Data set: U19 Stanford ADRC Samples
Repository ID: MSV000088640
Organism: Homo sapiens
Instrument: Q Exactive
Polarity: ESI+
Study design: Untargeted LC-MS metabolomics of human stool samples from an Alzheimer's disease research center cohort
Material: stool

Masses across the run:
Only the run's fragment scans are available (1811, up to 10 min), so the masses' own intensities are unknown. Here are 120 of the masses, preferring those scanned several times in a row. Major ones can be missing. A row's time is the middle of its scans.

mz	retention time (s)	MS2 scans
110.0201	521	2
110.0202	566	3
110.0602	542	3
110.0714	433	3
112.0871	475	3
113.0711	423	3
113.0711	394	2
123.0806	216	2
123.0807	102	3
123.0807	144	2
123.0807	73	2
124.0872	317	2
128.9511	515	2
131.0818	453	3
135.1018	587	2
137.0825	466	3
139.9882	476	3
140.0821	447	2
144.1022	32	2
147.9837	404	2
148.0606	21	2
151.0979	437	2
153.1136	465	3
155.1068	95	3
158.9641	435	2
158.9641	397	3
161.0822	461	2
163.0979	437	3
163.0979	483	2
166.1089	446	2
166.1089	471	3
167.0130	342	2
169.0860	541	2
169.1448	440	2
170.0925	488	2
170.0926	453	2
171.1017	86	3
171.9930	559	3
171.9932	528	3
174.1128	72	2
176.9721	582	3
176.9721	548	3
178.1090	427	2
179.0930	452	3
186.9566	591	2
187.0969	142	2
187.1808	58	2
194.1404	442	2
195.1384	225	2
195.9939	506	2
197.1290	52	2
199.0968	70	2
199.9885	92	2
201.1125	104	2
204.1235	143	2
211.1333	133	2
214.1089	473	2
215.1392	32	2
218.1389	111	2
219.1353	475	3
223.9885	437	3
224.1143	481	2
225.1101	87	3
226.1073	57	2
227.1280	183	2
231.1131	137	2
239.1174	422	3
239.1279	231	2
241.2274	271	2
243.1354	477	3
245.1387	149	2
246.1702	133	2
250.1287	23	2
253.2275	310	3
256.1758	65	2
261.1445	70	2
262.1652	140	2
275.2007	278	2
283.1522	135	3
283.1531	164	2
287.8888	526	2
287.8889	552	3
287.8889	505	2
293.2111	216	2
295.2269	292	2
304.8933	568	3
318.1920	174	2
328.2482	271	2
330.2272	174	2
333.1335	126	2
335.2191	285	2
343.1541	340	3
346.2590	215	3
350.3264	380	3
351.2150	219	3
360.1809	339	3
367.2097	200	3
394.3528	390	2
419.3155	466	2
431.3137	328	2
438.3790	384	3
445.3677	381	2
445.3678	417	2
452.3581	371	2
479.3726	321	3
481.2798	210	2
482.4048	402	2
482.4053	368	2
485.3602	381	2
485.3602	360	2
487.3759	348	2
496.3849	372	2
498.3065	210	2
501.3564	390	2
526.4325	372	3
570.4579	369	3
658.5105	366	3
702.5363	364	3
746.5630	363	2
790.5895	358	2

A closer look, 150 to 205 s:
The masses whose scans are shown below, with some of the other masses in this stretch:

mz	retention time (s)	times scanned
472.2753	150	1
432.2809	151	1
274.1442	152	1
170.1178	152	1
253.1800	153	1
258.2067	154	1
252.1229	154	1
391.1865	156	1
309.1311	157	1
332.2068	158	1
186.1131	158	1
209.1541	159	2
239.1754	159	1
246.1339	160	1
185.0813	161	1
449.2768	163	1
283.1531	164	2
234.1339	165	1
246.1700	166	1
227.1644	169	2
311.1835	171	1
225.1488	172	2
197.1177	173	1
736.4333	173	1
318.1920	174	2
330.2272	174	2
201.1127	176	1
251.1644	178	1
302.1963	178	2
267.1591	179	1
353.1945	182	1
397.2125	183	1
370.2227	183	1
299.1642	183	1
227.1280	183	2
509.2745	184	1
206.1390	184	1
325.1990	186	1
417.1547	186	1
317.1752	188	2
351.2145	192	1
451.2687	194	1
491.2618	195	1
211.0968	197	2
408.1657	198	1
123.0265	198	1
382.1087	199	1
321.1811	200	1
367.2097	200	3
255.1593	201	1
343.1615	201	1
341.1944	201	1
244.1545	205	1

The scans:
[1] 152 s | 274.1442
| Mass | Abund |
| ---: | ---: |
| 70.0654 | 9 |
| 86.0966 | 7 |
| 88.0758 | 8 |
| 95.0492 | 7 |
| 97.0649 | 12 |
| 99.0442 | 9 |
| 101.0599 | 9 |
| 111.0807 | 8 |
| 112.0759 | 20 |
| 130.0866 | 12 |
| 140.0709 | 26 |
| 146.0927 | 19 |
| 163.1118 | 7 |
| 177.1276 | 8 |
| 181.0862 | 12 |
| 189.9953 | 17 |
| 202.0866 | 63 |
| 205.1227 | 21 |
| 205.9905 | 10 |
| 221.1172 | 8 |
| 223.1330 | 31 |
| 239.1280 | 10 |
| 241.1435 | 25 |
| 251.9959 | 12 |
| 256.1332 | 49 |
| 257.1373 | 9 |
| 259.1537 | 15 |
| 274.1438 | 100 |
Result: Ion formula C16H20NO3+; adduct and structure open. (p = 0.99).
Peak formulas, by exact mass:
  274.1438 precursor
  256.1332 C16H18NO2+ loss of H2O
  221.1172 C13H17O3+ loss of C3H3N
  205.1227 C13H17O2+ loss of C3H3NO
  202.0866 C12H12NO2+ loss of C4H8O
  181.0862 C10H13O3+ loss of C6H7N
  177.1276 C12H17O+ loss of C4H3NO2
  163.1118 C11H15O+
  140.0709 C7H10NO2+
  130.0866 C6H12NO2+
  112.0759 C6H10NO+
  111.0807 C7H11O+
  101.0599 C5H9O2+
  99.0442 C5H7O2+
  97.0649 C6H9O+
  95.0492 C6H7O+
  88.0758 C4H10NO+
  86.0966 C5H12N+
  70.0654 C4H8N+
Possible structures (probability):
  Edulinine, COc1c(CC(O)C(C)(C)O)c(=O)n(C)c2ccccc12 as [M+H-H2O]+: 0.07
  Orijanone, COc1c(CC(=O)C(C)C)c(=O)n(C)c2ccccc12 as [M+H]+: 0.05
  COc1c2c(nc3c(C)cccc13)OC(C(C)(C)O)C2 as [M+H]+ (in silico): 0.03
  none of these: 0.85

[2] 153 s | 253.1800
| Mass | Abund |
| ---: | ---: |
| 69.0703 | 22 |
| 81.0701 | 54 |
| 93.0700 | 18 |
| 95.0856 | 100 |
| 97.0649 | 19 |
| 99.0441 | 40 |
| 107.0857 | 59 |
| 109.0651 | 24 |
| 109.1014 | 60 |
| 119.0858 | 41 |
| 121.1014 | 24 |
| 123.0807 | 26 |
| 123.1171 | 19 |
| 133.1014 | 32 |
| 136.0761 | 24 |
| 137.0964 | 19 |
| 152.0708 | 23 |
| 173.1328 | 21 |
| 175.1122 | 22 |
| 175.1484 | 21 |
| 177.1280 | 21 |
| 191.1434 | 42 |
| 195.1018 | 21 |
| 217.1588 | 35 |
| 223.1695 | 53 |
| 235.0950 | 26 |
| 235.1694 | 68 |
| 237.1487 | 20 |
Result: Ion formula C15H25O3+; adduct and structure open. (p = 1.00).
Peak formulas, by exact mass:
  237.1487 C14H21O3+ loss of CH4
  235.1694 C15H23O2+ loss of H2O
  223.1695 C14H23O2+ loss of CH2O
  217.1588 C15H21O+ loss of 2 H2O
  195.1018 C11H15O3+ loss of C4H10
  191.1434 C13H19O+ loss of C2H6O2
  177.1280 C12H17O+ loss of C3H8O2
  175.1484 C13H19+ loss of C2H6O3
  175.1122 C12H15O+
  173.1328 C13H17+
  137.0964 C9H13O+
  133.1014 C10H13+
  123.1171 C9H15+
  123.0807 C8H11O+
  121.1014 C9H13+
  119.0858 C9H11+
  109.1014 C8H13+
  109.0651 C7H9O+
  107.0857 C8H11+
  99.0441 C5H7O2+
  97.0649 C6H9O+
  95.0856 C7H11+
  93.0700 C7H9+
  81.0701 C6H9+
  69.0703 C5H9+

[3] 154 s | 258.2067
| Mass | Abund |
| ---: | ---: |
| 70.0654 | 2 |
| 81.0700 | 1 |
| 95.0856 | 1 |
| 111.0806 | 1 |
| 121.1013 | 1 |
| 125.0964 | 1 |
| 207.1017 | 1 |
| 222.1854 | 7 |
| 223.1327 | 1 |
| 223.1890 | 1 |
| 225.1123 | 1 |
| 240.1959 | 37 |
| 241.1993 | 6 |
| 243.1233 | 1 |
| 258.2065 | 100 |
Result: Likely formula C14H27NO3 ([M+H]+, ion C14H28NO3+). (p = 0.95).
Peak formulas, by exact mass:
  258.2065 precursor
  240.1959 C14H26NO2+ loss of H2O
  222.1854 C14H24NO+ loss of 2 H2O
  95.0856 C7H11+
  70.0654 C4H8N+
Possible structures for C14H27NO3 [M+H]+ (probability):
  CC1NC(CCCCCCCC(=O)O)CCC1O: 0.21
  none of these: 0.79

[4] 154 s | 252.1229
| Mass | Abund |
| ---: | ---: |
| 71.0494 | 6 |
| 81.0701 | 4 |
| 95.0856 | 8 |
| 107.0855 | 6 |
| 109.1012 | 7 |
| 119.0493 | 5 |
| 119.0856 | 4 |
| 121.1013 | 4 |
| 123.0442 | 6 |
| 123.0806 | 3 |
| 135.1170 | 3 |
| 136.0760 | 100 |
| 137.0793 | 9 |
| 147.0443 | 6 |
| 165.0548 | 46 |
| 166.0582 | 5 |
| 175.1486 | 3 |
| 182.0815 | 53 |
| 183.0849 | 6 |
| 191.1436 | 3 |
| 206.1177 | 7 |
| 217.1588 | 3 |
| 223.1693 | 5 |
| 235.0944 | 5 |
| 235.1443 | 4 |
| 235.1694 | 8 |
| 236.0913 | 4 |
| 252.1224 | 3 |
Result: [M+H]+ of C13H17NO4. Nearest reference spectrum Tyr-C4:0, C(=O)(CCC)NC(Cc1ccc(O)cc1)C(=O)O; the fit is partial, so an isomer is as likely.
Peak formulas, by exact mass:
  252.1224 precursor
  206.1177 C12H16NO2+ loss of CH2O2
  182.0815 C9H12NO3+ loss of C4H6O
  165.0548 C9H9O3+ loss of C4H9NO
  147.0443 C9H7O2+
  136.0760 C8H10NO+
  123.0442 C7H7O2+
  119.0493 C8H7O+
  71.0494 C4H7O+

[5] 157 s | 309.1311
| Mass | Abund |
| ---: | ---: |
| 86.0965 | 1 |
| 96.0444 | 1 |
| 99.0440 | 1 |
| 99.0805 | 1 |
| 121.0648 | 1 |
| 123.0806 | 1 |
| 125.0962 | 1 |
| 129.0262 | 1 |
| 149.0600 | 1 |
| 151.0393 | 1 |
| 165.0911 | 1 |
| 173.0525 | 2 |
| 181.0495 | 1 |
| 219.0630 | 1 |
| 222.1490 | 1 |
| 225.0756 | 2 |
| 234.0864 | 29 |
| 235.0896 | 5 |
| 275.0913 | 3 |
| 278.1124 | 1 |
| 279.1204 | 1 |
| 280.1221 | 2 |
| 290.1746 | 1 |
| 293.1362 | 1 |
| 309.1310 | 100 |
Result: Likely formula C14H22O6 ([M+Na]+, ion C14H22NaO6+). (p = 1.00).
Peak formulas, by exact mass:
  309.1310 precursor
  279.1204 C13H20NaO5+ loss of CH2O
  234.0864 C11H15NaO4+•
  225.0756 C11H13O5+
  151.0393 C8H7O3+
Possible structures for C14H22O6 [M+Na]+ (probability):
  COc1cc(CCCO)cc(OC)c1OC(CO)CO: 0.31
  none of these: 0.69

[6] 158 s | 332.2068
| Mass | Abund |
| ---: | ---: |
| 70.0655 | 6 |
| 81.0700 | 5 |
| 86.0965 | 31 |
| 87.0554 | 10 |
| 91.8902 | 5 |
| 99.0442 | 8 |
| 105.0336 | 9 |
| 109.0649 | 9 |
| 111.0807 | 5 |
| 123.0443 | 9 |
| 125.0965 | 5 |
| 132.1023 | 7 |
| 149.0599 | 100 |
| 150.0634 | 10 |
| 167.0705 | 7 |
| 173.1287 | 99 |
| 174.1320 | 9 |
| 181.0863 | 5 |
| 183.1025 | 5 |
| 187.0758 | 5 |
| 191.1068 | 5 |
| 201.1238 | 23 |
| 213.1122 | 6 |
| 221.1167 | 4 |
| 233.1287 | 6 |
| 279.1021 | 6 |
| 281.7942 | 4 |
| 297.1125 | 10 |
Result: Tentative composition C16H30NO6+. Another ion of the same compound would help confirm this. Much of the strong signal is not assigned to this ion.

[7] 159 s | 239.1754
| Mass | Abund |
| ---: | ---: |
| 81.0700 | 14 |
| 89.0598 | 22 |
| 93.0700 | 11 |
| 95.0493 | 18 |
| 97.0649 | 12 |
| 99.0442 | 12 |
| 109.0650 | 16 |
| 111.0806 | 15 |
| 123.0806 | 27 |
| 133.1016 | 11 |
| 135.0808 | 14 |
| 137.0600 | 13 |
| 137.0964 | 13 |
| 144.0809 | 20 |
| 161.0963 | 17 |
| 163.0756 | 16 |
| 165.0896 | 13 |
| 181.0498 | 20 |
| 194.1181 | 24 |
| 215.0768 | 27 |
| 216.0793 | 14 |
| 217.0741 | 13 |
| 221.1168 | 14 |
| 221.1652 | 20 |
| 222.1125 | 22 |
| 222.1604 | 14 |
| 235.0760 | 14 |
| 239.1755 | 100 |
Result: Tentative composition C13H23N2O2+. (p = 0.76).
Peak formulas, by exact mass:
  239.1755 precursor
  221.1652 C13H21N2O+ loss of H2O
  194.1181 C11H16NO2+ loss of C2H7N
  161.0963 C11H13O+
  144.0809 C10H10N+
  137.0964 C9H13O+
  137.0600 C8H9O2+
  135.0808 C9H11O+
  133.1016 C10H13+
  123.0806 C8H11O+
  111.0806 C7H11O+
  109.0650 C7H9O+
  99.0442 C5H7O2+
  97.0649 C6H9O+
  95.0493 C6H7O+
  93.0700 C7H9+
  81.0700 C6H9+

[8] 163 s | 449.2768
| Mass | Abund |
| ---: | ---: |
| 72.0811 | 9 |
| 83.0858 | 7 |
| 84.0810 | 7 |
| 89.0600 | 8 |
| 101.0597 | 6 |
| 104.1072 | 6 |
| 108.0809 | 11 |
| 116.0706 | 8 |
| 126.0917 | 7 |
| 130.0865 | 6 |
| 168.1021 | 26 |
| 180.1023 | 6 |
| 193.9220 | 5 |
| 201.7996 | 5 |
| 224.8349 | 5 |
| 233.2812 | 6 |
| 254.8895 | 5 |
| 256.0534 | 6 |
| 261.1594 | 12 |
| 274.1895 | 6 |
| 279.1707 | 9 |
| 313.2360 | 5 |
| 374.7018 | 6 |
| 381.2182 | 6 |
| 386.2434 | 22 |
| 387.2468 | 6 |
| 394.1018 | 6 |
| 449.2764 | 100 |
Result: Ranked ion formulas (unconfirmed): C23H37N4O5+, score 0.09. Fragments with one fitting formula: 130.0865 C6H12NO2+, 126.0917 C7H12NO+, 116.0706 C5H10NO2+, 108.0809 C7H10N+, 104.1072 C5H14NO+, 101.0597 C5H9O2+, 89.0600 C4H9O2+, 84.0810 C5H10N+, 83.0858 C6H11+, 72.0811 C4H10N+. Commonly read as 104.1072 (choline), 89.0600 (polyethylene glycol unit), 84.0810 (lysine or pipecolate immonium), though other structures fit.

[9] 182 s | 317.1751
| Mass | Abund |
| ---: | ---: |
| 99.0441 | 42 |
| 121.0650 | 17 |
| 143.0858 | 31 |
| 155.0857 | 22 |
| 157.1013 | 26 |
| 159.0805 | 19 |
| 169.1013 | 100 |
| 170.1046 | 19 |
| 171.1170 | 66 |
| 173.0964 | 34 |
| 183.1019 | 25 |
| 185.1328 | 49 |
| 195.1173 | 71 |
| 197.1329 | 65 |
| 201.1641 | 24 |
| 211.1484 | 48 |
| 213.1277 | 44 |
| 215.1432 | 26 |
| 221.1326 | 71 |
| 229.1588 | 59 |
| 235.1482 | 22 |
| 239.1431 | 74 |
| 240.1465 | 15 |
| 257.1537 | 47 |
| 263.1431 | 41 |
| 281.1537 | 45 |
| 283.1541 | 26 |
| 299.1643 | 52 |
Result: Ion formula C19H25O4+; adduct and structure open. (p = 1.00).
Peak formulas, by exact mass:
  299.1643 C19H23O3+ loss of H2O
  281.1537 C19H21O2+ loss of 2 H2O
  263.1431 C19H19O+ loss of 3 H2O
  257.1537 C17H21O2+ loss of C2H4O2
  239.1431 C17H19O+ loss of C2H6O3
  235.1482 C18H19+
  229.1588 C16H21O+ loss of C3H4O3
  221.1326 C17H17+
  215.1432 C15H19O+
  213.1277 C15H17O+
  211.1484 C16H19+
  201.1641 C15H21+
  197.1329 C15H17+
  195.1173 C15H15+
  185.1328 C14H17+
  183.1019 C10H15O3+
  173.0964 C12H13O+
  171.1170 C13H15+
  169.1013 C13H13+
  159.0805 C11H11O+
  157.1013 C12H13+
  155.0857 C12H11+
  143.0858 C11H11+
  121.0650 C8H9O+
  99.0441 C5H7O2+

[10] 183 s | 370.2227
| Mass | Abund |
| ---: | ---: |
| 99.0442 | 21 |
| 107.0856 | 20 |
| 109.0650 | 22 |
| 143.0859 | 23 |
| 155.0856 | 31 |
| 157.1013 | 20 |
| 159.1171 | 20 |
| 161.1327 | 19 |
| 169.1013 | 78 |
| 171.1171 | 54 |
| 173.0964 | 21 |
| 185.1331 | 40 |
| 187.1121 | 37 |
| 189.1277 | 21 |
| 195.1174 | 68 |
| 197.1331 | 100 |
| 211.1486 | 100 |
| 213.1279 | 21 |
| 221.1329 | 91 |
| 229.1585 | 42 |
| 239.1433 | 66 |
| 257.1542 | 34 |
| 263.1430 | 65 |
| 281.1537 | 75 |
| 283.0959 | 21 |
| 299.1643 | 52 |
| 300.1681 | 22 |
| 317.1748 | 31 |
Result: Likely formula C19H28O6 ([M+NH4]+, ion C19H32NO6+). (p = 0.90).
Peak formulas, by exact mass:
  317.1748 C19H25O4+ loss of 2 H2O + NH3
  299.1643 C19H23O3+
  281.1537 C19H21O2+
  257.1542 C17H21O2+
  239.1433 C17H19O+
  229.1585 C16H21O+
  221.1329 C17H17+
  211.1486 C16H19+
  197.1331 C15H17+
  195.1174 C15H15+
  189.1277 C13H17O+
  187.1121 C13H15O+
  185.1331 C14H17+
  173.0964 C12H13O+
  171.1171 C13H15+
  169.1013 C13H13+
  161.1327 C12H17+
  159.1171 C12H15+
  157.1013 C12H13+
  155.0856 C12H11+
  143.0859 C11H11+
  109.0650 C7H9O+
  107.0856 C8H11+
  99.0442 C5H7O2+

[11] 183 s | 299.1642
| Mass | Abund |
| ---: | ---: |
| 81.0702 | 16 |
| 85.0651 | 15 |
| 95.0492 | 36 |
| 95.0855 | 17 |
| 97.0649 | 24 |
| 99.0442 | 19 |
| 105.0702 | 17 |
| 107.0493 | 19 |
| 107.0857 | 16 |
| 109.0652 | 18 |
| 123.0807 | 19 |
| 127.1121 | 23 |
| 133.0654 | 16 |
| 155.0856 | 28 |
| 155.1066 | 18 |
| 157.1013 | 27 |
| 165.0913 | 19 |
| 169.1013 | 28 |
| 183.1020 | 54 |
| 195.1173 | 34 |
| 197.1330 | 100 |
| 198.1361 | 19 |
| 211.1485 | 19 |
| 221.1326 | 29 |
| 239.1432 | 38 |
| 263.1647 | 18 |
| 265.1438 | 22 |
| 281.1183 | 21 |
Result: Ion formula C19H23O3+; adduct and structure open. (p = 0.96).
Peak formulas, by exact mass:
  239.1432 C17H19O+ loss of C2H4O2
  221.1326 C17H17+ loss of C2H6O3
  211.1485 C16H19+ loss of C3H4O3
  197.1330 C15H17+
  195.1173 C15H15+
  183.1020 C10H15O3+
  169.1013 C13H13+
  165.0913 C10H13O2+
  157.1013 C12H13+
  155.1066 C9H15O2+
  155.0856 C12H11+
  133.0654 C9H9O+
  127.1121 C8H15O+
  123.0807 C8H11O+
  109.0652 C7H9O+
  107.0857 C8H11+
  107.0493 C7H7O+
  105.0702 C8H9+
  99.0442 C5H7O2+
  97.0649 C6H9O+
  95.0855 C7H11+
  95.0492 C6H7O+
  85.0651 C5H9O+
  81.0702 C6H9+

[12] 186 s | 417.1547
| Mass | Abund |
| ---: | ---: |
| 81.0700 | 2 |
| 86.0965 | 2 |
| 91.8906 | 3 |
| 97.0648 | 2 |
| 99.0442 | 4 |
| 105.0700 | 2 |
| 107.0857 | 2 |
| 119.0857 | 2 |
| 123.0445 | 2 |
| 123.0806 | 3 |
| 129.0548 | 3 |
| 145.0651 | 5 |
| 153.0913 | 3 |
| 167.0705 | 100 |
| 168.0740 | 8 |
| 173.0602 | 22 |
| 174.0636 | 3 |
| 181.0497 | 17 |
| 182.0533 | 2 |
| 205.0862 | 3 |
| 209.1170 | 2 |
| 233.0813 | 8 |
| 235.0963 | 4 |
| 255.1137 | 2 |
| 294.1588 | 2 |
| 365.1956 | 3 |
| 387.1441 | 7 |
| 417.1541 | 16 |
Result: Ion formula C22H25O8+; adduct and structure open. (p = 0.97).
Peak formulas, by exact mass:
  417.1541 precursor
  387.1441 C21H23O7+ loss of CH2O
  233.0813 C13H13O4+
  181.0497 C9H9O4+
  173.0602 C11H9O2+
  167.0705 C9H11O3+
  145.0651 C10H9O+
  99.0442 C5H7O2+

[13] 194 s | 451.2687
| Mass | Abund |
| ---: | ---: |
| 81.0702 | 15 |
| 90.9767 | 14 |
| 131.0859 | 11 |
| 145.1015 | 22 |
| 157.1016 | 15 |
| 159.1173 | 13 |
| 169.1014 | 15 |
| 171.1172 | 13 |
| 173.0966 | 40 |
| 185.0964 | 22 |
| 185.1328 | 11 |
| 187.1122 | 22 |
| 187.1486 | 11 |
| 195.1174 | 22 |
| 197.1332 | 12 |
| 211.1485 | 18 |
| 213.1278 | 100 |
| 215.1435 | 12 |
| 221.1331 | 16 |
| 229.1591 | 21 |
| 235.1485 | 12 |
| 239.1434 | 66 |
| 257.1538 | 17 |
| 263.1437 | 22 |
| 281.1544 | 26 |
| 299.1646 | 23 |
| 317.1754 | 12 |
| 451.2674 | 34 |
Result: Likely formula C25H38O7 ([M+H]+, ion C25H39O7+). (p = 0.96).
Peak formulas, by exact mass:
  451.2674 precursor
  317.1754 C19H25O4+
  257.1538 C17H21O2+
  239.1434 C17H19O+
  235.1485 C18H19+
  229.1591 C16H21O+
  221.1331 C17H17+
  215.1435 C15H19O+
  213.1278 C15H17O+
  211.1485 C16H19+
  197.1332 C15H17+
  195.1174 C15H15+
  187.1486 C14H19+
  187.1122 C13H15O+
  185.1328 C14H17+
  185.0964 C13H13O+
  173.0966 C12H13O+
  171.1172 C13H15+
  169.1014 C13H13+
  159.1173 C12H15+
  157.1016 C12H13+
  145.1015 C11H13+
  131.0859 C10H11+
  81.0702 C6H9+

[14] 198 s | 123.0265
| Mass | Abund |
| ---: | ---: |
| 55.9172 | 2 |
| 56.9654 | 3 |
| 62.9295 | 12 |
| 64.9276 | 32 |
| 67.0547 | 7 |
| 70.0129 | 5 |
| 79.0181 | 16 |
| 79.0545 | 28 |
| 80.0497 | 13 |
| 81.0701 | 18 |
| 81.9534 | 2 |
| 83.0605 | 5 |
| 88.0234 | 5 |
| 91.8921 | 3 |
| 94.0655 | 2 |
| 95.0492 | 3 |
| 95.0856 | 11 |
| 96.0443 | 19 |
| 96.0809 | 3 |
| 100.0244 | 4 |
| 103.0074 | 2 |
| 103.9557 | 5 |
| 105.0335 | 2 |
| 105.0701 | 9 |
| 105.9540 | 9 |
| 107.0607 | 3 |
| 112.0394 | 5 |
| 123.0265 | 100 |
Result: Unassigned.

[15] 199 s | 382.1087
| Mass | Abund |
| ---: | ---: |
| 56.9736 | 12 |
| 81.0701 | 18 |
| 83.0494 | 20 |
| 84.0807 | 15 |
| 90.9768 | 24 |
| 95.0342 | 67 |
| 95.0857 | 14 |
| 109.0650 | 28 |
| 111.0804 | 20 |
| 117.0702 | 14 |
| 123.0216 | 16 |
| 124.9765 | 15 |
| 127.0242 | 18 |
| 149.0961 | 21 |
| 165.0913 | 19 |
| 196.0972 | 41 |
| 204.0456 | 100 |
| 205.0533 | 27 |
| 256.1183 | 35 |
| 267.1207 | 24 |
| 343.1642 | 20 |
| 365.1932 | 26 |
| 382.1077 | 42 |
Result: Fragments with one fitting formula: 149.0961 C10H13O+, 117.0702 C9H9+, 111.0804 C7H11O+, 109.0650 C7H9O+, 95.0857 C7H11+, 84.0807 C5H10N+, 83.0494 C5H7O+, 81.0701 C6H9+.

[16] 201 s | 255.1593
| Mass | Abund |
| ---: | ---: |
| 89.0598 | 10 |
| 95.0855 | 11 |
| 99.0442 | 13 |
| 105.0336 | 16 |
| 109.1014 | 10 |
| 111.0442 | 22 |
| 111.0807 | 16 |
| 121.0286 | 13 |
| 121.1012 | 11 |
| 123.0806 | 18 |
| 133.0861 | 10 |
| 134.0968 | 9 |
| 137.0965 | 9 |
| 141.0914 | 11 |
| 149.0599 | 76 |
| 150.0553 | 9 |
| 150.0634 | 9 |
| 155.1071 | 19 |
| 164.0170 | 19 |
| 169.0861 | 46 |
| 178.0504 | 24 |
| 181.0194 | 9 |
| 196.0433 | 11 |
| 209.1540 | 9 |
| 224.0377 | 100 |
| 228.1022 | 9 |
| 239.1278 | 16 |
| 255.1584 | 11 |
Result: Likely formula C14H22O4 ([M+H]+, ion C14H23O4+). (p = 0.79).
Peak formulas, by exact mass:
  255.1584 precursor
  239.1278 C13H19O4+ loss of CH4
  209.1540 C13H21O2+ loss of CH2O2
  169.0861 C9H13O3+ loss of C5H10O
  155.1071 C9H15O2+
  141.0914 C8H13O2+
  137.0965 C9H13O+
  123.0806 C8H11O+
  121.1012 C9H13+
  121.0286 C7H5O2+
  111.0807 C7H11O+
  111.0442 C6H7O2+
  109.1014 C8H13+
  105.0336 C7H5O+
  99.0442 C5H7O2+
  95.0855 C7H11+

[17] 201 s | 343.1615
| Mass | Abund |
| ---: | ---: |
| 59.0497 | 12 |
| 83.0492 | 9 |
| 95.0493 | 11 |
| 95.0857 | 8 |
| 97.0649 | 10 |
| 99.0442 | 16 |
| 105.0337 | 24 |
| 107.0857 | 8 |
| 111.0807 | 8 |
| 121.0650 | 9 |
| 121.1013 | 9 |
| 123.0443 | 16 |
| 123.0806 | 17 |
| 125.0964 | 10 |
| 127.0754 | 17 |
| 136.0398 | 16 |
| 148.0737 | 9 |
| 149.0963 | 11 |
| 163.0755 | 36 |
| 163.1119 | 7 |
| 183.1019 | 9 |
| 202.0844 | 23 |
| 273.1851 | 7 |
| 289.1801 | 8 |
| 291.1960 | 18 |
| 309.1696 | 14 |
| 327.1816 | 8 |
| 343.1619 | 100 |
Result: Ranked ion formulas (unconfirmed): C14H23N4O6+, score 0.16. Fragments with one fitting formula: 163.1119 C11H15O+, 149.0963 C10H13O+, 127.0754 C7H11O2+, 125.0964 C8H13O+, 123.0806 C8H11O+, 123.0443 C7H7O2+, 121.1013 C9H13+, 121.0650 C8H9O+, 111.0807 C7H11O+, 107.0857 C8H11+, 99.0442 C5H7O2+, 97.0649 C6H9O+, 95.0857 C7H11+, 95.0493 C6H7O+, 83.0492 C5H7O+, 59.0497 C3H7O+.

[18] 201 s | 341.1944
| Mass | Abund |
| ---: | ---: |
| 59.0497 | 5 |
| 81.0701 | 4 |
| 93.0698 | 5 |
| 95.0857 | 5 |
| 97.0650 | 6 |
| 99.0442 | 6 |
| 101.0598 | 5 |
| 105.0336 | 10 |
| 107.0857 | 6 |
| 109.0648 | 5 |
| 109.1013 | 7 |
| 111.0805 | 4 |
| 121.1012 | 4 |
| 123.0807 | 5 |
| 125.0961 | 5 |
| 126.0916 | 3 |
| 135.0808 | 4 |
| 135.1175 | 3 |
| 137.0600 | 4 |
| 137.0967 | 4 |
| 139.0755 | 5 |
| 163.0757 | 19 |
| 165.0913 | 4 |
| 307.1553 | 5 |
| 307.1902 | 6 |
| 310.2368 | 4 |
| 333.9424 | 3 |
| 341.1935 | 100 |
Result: Fragments with one fitting formula: 137.0967 C9H13O+, 135.1175 C10H15+, 135.0808 C9H11O+, 126.0916 C7H12NO+, 125.0961 C8H13O+, 123.0807 C8H11O+, 121.1012 C9H13+, 111.0805 C7H11O+, 109.1013 C8H13+, 109.0648 C7H9O+, 107.0857 C8H11+, 101.0598 C5H9O2+, 99.0442 C5H7O2+, 97.0650 C6H9O+, 95.0857 C7H11+, 93.0698 C7H9+, 81.0701 C6H9+, 59.0497 C3H7O+.

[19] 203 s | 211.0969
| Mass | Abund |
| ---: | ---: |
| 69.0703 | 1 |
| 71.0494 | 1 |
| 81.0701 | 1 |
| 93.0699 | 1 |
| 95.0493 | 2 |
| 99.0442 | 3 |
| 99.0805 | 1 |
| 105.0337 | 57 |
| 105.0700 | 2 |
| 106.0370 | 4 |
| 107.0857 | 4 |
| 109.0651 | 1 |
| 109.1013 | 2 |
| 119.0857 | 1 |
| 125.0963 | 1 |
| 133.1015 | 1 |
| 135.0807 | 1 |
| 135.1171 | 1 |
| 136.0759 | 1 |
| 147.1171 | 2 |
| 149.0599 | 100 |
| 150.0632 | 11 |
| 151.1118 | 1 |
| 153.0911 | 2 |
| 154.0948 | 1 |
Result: Tentatively 2-(2-Hydroxyethoxy)ethyl benzoate, O=C(OCCOCCO)c1ccccc1 or a related isomer (C11H14O4, [M+H]+). (p = 0.52).
Peak formulas, by exact mass:
  149.0599 C9H9O2+ loss of C2H6O2
  105.0337 C7H5O+
Possible structures for C11H14O4 [M+H]+ (probability):
  2-(2-Hydroxyethoxy)ethyl benzoate, O=C(OCCOCCO)c1ccccc1: 0.44
  none of these: 0.56

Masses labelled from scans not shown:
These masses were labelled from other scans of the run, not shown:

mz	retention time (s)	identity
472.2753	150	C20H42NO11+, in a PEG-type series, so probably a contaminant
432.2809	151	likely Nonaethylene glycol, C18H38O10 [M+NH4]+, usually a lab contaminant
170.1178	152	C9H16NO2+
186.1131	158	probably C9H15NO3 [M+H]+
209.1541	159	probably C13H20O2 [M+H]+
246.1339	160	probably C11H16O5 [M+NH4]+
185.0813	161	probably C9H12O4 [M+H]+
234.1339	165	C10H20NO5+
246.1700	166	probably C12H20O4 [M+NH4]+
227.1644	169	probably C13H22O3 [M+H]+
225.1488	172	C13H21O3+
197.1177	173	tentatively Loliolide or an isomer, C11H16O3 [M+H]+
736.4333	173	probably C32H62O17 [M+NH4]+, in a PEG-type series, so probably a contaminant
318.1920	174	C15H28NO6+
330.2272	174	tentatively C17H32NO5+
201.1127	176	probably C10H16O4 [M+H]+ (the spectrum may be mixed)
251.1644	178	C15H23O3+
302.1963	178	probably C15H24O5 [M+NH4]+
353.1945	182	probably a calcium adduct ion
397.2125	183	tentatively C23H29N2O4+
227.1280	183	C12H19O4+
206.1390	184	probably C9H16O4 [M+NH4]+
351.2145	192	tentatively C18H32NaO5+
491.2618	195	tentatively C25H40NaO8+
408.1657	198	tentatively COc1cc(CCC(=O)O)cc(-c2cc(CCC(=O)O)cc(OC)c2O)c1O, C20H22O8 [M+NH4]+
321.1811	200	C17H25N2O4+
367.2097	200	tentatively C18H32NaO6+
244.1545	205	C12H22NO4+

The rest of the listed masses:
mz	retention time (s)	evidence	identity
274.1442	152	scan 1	C16H20NO3+
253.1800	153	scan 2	C15H25O3+
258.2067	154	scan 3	probably C14H27NO3 [M+H]+
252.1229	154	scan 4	tentatively Tyr-C4:0 or an isomer, C13H17NO4 [M+H]+
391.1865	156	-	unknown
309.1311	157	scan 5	probably C14H22O6 [M+Na]+
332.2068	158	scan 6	tentatively C16H30NO6+ (the spectrum may be mixed)
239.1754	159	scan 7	tentatively C13H23N2O2+
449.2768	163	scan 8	unknown
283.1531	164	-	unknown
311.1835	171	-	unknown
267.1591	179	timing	probably [M+H-H2O]+ of the molecule that gives 302.1963 (C15H24O5)
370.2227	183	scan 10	probably C19H28O6 [M+NH4]+
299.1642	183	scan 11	C19H23O3+
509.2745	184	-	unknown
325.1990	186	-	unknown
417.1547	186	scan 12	C22H25O8+
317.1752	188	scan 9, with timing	probably [M+H-2H2O]+ of the molecule that gives 370.2227 (C19H28O6)
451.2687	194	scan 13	probably C25H38O7 [M+H]+
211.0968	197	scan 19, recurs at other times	tentatively 2-(2-Hydroxyethoxy)ethyl benzoate or an isomer, C11H14O4 [M+H]+, usually a lab contaminant (perhaps background, or a peak's tail)
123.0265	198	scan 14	unknown
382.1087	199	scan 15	unknown
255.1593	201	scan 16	probably C14H22O4 [M+H]+
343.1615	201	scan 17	unknown
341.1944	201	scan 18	unknown

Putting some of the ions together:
- At 178 s, 2 masses probably come from one molecule, C15H24O5: 302.1963 [M+NH4]+ and 267.1591 [M+H-H2O]+.
- At 183 s, 2 masses probably come from one molecule, C19H28O6: 370.2227 [M+NH4]+ and 317.1752 [M+H-2H2O]+.